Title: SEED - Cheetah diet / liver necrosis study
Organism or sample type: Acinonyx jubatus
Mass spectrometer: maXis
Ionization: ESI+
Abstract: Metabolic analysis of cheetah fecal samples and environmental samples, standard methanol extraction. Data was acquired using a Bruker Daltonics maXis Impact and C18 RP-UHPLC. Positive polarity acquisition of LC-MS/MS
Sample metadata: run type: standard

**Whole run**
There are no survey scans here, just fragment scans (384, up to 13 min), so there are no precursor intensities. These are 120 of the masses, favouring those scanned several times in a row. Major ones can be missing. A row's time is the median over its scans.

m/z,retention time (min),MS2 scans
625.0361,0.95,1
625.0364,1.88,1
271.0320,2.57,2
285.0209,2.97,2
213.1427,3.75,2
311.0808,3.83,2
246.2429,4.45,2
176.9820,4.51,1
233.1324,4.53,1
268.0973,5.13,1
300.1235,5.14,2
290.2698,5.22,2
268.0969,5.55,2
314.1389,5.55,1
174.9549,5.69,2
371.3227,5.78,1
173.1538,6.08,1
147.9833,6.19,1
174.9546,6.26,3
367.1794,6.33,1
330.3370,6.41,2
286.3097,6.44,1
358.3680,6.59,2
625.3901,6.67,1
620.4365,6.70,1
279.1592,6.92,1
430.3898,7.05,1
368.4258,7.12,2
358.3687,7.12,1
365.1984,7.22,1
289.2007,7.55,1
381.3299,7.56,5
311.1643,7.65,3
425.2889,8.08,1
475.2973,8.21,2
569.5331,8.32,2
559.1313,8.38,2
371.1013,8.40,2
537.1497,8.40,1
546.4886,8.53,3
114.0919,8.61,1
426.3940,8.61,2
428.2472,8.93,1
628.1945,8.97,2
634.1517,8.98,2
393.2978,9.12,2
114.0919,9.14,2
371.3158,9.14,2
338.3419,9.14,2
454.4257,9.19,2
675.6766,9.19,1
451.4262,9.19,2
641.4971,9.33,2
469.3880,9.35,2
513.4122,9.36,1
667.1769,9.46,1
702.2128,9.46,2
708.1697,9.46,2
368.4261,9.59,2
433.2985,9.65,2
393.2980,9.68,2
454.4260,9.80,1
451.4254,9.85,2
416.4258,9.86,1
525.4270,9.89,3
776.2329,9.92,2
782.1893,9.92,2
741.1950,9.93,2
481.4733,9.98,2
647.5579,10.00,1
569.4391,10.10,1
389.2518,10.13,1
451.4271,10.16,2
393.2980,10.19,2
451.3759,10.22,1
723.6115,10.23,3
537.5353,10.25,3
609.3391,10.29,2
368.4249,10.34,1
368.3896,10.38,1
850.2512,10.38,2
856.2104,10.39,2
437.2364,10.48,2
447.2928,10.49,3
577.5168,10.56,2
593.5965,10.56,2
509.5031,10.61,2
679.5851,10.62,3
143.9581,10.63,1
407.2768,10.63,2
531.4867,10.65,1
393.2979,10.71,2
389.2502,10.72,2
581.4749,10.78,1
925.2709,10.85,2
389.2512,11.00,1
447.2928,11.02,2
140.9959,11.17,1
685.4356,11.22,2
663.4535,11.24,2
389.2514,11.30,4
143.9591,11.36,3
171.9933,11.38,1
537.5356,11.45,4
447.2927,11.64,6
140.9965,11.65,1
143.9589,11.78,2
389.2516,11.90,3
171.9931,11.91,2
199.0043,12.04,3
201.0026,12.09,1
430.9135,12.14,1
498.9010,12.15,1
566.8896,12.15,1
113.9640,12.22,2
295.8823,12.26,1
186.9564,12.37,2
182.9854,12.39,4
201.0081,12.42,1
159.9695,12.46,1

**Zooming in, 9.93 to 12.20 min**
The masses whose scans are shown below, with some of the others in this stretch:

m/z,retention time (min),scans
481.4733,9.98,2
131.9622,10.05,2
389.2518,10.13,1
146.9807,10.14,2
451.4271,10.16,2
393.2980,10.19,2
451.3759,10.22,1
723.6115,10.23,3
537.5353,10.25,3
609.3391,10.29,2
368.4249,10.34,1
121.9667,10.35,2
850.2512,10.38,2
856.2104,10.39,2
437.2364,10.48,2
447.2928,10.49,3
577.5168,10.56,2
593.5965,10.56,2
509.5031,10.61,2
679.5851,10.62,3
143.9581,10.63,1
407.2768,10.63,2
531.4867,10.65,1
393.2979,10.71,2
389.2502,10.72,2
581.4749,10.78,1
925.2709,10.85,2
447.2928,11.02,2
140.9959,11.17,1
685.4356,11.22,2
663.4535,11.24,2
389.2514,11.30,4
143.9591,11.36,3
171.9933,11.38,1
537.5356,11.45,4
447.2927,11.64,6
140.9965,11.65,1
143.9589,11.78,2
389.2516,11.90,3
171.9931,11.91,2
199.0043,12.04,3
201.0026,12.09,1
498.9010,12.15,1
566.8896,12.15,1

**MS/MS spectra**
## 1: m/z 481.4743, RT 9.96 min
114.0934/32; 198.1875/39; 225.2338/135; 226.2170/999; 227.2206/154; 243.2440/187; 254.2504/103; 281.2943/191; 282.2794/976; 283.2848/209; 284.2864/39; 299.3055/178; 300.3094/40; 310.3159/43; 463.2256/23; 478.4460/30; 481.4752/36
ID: Ion C30H61N2O2+, likely [M+H]+ of C30H60N2O2; structure open. (p = 0.97).
Candidates for C30H60N2O2 [M+H]+, with the chance of each: CCCCCCCCCCCCCCCC(=O)NCCNC(=O)CCCCCCCCCCC (in silico): 18% | other: 82%
Assigned peaks: 481.4752 C30H61N2O2+ (precursor) | 299.3055 C18H39N2O+ | 282.2794 C18H36NO+ | 281.2943 C18H37N2+ | 243.2440 C14H31N2O+ | 226.2170 C14H28NO+ | 225.2338 C14H29N2+

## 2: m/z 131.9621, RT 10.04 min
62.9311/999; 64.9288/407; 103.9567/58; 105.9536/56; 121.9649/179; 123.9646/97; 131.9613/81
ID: Likely inorganic or metal-containing ion. (p = 0.80)

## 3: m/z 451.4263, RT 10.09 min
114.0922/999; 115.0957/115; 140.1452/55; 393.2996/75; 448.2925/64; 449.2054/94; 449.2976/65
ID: Tentative formulas, best first: C28H55N2O2+ 0.27. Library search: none.

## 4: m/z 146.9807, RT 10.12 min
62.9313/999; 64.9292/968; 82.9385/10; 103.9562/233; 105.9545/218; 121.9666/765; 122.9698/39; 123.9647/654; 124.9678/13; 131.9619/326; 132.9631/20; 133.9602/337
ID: Likely inorganic or metal-containing ion. (p = 0.80)

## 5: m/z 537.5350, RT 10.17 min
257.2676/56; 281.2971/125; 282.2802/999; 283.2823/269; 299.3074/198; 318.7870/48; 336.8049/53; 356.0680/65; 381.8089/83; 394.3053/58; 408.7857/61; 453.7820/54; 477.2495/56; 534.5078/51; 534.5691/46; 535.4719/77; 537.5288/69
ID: Tentatively N-[2-(hexadecanoylamino)ethyl]hexadecanamide, CCCCCCCCCCCCCCCC(=O)NCCNC(=O)CCCCCCCCCCCCCCC or a related isomer (C34H68N2O2, [M+H]+). (p = 0.62). Likely class: Fatty Acyls.
Assigned peaks: 299.3074 C18H39N2O+ | 282.2802 C18H36NO+

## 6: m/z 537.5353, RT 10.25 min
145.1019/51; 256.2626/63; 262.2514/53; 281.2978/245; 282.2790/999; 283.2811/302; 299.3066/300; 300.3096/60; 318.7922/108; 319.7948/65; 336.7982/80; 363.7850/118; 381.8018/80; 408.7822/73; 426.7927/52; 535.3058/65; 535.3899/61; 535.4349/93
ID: Tentatively N-[2-(hexadecanoylamino)ethyl]hexadecanamide, CCCCCCCCCCCCCCCC(=O)NCCNC(=O)CCCCCCCCCCCCCCC or a related isomer (C34H68N2O2, [M+H]+). (p = 0.64). Likely class: Fatty Acyls.
Assigned peaks: 299.3066 C18H39N2O+ | 282.2790 C18H36NO+ | 256.2626 C16H34NO+ | 145.1019 C11H13+

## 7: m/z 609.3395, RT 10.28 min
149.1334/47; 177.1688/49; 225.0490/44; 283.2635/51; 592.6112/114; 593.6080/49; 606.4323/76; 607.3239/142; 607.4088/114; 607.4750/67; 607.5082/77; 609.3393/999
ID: Tentative composition C34H50NaO8+.

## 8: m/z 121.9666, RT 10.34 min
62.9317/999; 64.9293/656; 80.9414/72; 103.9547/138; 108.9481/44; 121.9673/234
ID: Likely inorganic or metal-containing ion. (p = 0.80)

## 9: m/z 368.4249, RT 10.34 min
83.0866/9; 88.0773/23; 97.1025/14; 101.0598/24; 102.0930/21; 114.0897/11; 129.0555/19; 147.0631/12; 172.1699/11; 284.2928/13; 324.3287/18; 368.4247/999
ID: Tentative composition C25H54N+.

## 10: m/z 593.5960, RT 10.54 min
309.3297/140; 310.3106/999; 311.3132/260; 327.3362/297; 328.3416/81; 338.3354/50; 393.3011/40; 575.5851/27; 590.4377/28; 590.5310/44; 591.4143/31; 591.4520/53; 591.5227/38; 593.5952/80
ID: Tentative composition C38H77N2O2+. The call may need more than this one scan. (p = 0.61).
Candidates for C38H76N2O2 [M+H]+, with the chance of each: CCCCCCCCCCCCCCCCCC(=O)NCCNC(=O)CCCCCCCCCCCCCCCCC: 39% | other: 61%
Assigned peaks: 593.5952 C38H77N2O2+ (precursor) | 327.3362 C20H43N2O+ | 310.3106 C20H40NO+

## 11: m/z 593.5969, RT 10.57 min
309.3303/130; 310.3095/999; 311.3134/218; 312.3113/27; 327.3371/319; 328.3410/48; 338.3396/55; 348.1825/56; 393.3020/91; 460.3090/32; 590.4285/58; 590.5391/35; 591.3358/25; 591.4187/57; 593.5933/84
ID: Tentative composition C38H77N2O2+. The call may need more than this one scan. (p = 0.76).
Candidates for C38H76N2O2 [M+H]+, with the chance of each: CCCCCCCCCCCCCCCCCC(=O)NCCNC(=O)CCCCCCCCCCCCCCCCC: 52% | N-(2-aminoethyl)-N-octadecanoyloctadecanamide, CCCCCCCCCCCCCCCCCC(=O)N(CCN)C(=O)CCCCCCCCCCCCCCCCC: 3% | other: 45%
Assigned peaks: 593.5933 C38H77N2O2+ (precursor) | 327.3371 C20H43N2O+ | 310.3095 C20H40NO+

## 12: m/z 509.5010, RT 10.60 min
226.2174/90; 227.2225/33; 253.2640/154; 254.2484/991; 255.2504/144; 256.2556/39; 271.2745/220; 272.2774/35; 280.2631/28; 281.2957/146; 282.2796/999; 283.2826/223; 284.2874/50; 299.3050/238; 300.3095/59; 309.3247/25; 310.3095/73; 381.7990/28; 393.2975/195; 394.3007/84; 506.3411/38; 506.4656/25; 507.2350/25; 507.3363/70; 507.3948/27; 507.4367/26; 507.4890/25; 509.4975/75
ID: Ion C32H65N2O2+, likely [M+H]+ of C32H64N2O2; structure open. (p = 0.94). Likely class: Fatty Acyls.
Candidates for C32H64N2O2 [M+H]+, with the chance of each: N-[2-(tetradecanoylamino)ethyl]hexadecanamide, CCCCCCCCCCCCCCCC(=O)NCCNC(=O)CCCCCCCCCCCCC: 50% | other: 50%
Assigned peaks: 310.3095 C20H40NO+ | 299.3050 C18H39N2O+ | 282.2796 C18H36NO+ | 281.2957 C18H37N2+ | 271.2745 C16H35N2O+ | 254.2484 C16H32NO+ | 253.2640 C16H33N2+ | 226.2174 C14H28NO+

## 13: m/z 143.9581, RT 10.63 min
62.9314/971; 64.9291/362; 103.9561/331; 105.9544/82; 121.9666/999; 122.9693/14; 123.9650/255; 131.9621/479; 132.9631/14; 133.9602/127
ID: Likely inorganic or metal-containing ion. (p = 0.80)

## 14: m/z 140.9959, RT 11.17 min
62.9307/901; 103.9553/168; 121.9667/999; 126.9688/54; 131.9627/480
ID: Likely inorganic or metal-containing ion. (p = 0.80)

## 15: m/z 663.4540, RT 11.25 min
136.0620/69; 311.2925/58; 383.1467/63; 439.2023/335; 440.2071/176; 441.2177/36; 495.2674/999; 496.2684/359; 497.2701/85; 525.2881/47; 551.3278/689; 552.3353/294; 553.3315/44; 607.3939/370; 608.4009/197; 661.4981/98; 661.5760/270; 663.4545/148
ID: [M+H]+ of Tris(2,4-di-tert-butylphenyl)phosphate (C42H63O4P); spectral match. CC(C)(C)c1ccc(OP(=O)(Oc2ccc(C(C)(C)C)cc2C(C)(C)C)Oc2ccc(C(C)(C)C)cc2C(C)(C)C)c(C(C)(C)C)c1. Compound class: Organic phosphoric acids and derivatives.
Assigned peaks: 663.4545 C42H64O4P+ (precursor) | 608.4009 C38H57O4P+• | 607.3939 C38H56O4P+ | 552.3353 C34H49O4P+• | 551.3278 C34H48O4P+ | 495.2674 C30H40O4P+ | 439.2023 C26H32O4P+

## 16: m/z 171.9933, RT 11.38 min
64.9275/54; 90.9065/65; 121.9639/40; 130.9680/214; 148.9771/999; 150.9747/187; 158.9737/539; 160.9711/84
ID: Likely inorganic or metal-containing ion. (p = 0.80)

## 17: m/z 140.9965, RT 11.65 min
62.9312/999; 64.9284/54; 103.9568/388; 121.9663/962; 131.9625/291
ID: Likely inorganic or metal-containing ion. (p = 0.80)

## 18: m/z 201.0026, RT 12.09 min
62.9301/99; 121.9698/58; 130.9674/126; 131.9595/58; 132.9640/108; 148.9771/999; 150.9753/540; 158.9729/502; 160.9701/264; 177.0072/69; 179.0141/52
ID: Likely inorganic or metal-containing ion. (p = 0.80)

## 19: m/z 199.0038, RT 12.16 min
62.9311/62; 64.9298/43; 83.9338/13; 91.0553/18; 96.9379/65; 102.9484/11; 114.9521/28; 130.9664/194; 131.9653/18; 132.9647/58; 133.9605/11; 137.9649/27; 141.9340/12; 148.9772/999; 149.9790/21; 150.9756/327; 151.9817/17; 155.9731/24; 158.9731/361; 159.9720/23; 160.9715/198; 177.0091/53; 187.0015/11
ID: Likely inorganic or metal-containing ion. (p = 0.80)

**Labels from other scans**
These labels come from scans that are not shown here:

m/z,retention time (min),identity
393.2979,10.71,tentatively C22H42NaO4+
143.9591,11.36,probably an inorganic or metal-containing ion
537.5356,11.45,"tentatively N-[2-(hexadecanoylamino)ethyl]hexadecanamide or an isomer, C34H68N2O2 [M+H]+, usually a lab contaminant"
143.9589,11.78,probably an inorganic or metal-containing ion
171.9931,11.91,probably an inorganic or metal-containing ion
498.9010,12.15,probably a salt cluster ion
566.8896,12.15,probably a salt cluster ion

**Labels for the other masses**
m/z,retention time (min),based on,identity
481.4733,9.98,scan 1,probably C30H60N2O2 [M+H]+
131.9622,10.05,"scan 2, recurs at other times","probably an inorganic or metal-containing ion (perhaps background, or a peak's tail)"
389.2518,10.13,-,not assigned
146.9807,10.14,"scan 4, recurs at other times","probably an inorganic or metal-containing ion (perhaps background, or a peak's tail)"
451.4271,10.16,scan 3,not assigned
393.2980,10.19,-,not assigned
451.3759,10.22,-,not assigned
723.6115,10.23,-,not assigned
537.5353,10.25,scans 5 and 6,"tentatively N-[2-(hexadecanoylamino)ethyl]hexadecanamide or an isomer, C34H68N2O2 [M+H]+, usually a lab contaminant"
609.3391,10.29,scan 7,tentatively C34H50NaO8+
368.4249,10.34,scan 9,tentatively C25H54N+
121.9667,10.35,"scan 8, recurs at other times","probably an inorganic or metal-containing ion (perhaps background, or a peak's tail)"
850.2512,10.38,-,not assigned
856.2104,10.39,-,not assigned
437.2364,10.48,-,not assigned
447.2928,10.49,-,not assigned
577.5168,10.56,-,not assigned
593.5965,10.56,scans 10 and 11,tentatively C38H77N2O2+
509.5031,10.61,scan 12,probably C32H64N2O2 [M+H]+
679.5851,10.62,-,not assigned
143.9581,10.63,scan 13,probably an inorganic or metal-containing ion
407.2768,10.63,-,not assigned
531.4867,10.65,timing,probably [M+Na]+ of the molecule that gives 509.5031 (C32H64N2O2)
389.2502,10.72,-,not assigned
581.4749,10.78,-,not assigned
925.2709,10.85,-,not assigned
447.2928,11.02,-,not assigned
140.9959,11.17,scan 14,probably an inorganic or metal-containing ion
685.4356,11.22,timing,"probably [M+Na]+ of the molecule that gives 663.4535 (putatively Tris(2,4-di-tert-butylphenyl)phosphate), usually a lab contaminant"
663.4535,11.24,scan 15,"putatively Tris(2,4-di-tert-butylphenyl)phosphate, C42H63O4P [M+H]+, usually a lab contaminant"
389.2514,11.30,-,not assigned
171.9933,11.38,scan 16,probably an inorganic or metal-containing ion
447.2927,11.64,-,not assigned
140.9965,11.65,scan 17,probably an inorganic or metal-containing ion
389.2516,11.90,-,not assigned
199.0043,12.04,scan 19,probably an inorganic or metal-containing ion
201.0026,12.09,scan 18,probably an inorganic or metal-containing ion

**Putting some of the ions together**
- At 10.61 min, 2 masses probably come from one molecule, C32H64N2O2: 509.5031 [M+H]+ and 531.4867 [M+Na]+.
- At 11.24 min, 2 masses probably come from one molecule, putatively Tris(2,4-di-tert-butylphenyl)phosphate (C42H63O4P), usually a lab contaminant: 663.4535 [M+H]+ and 685.4356 [M+Na]+.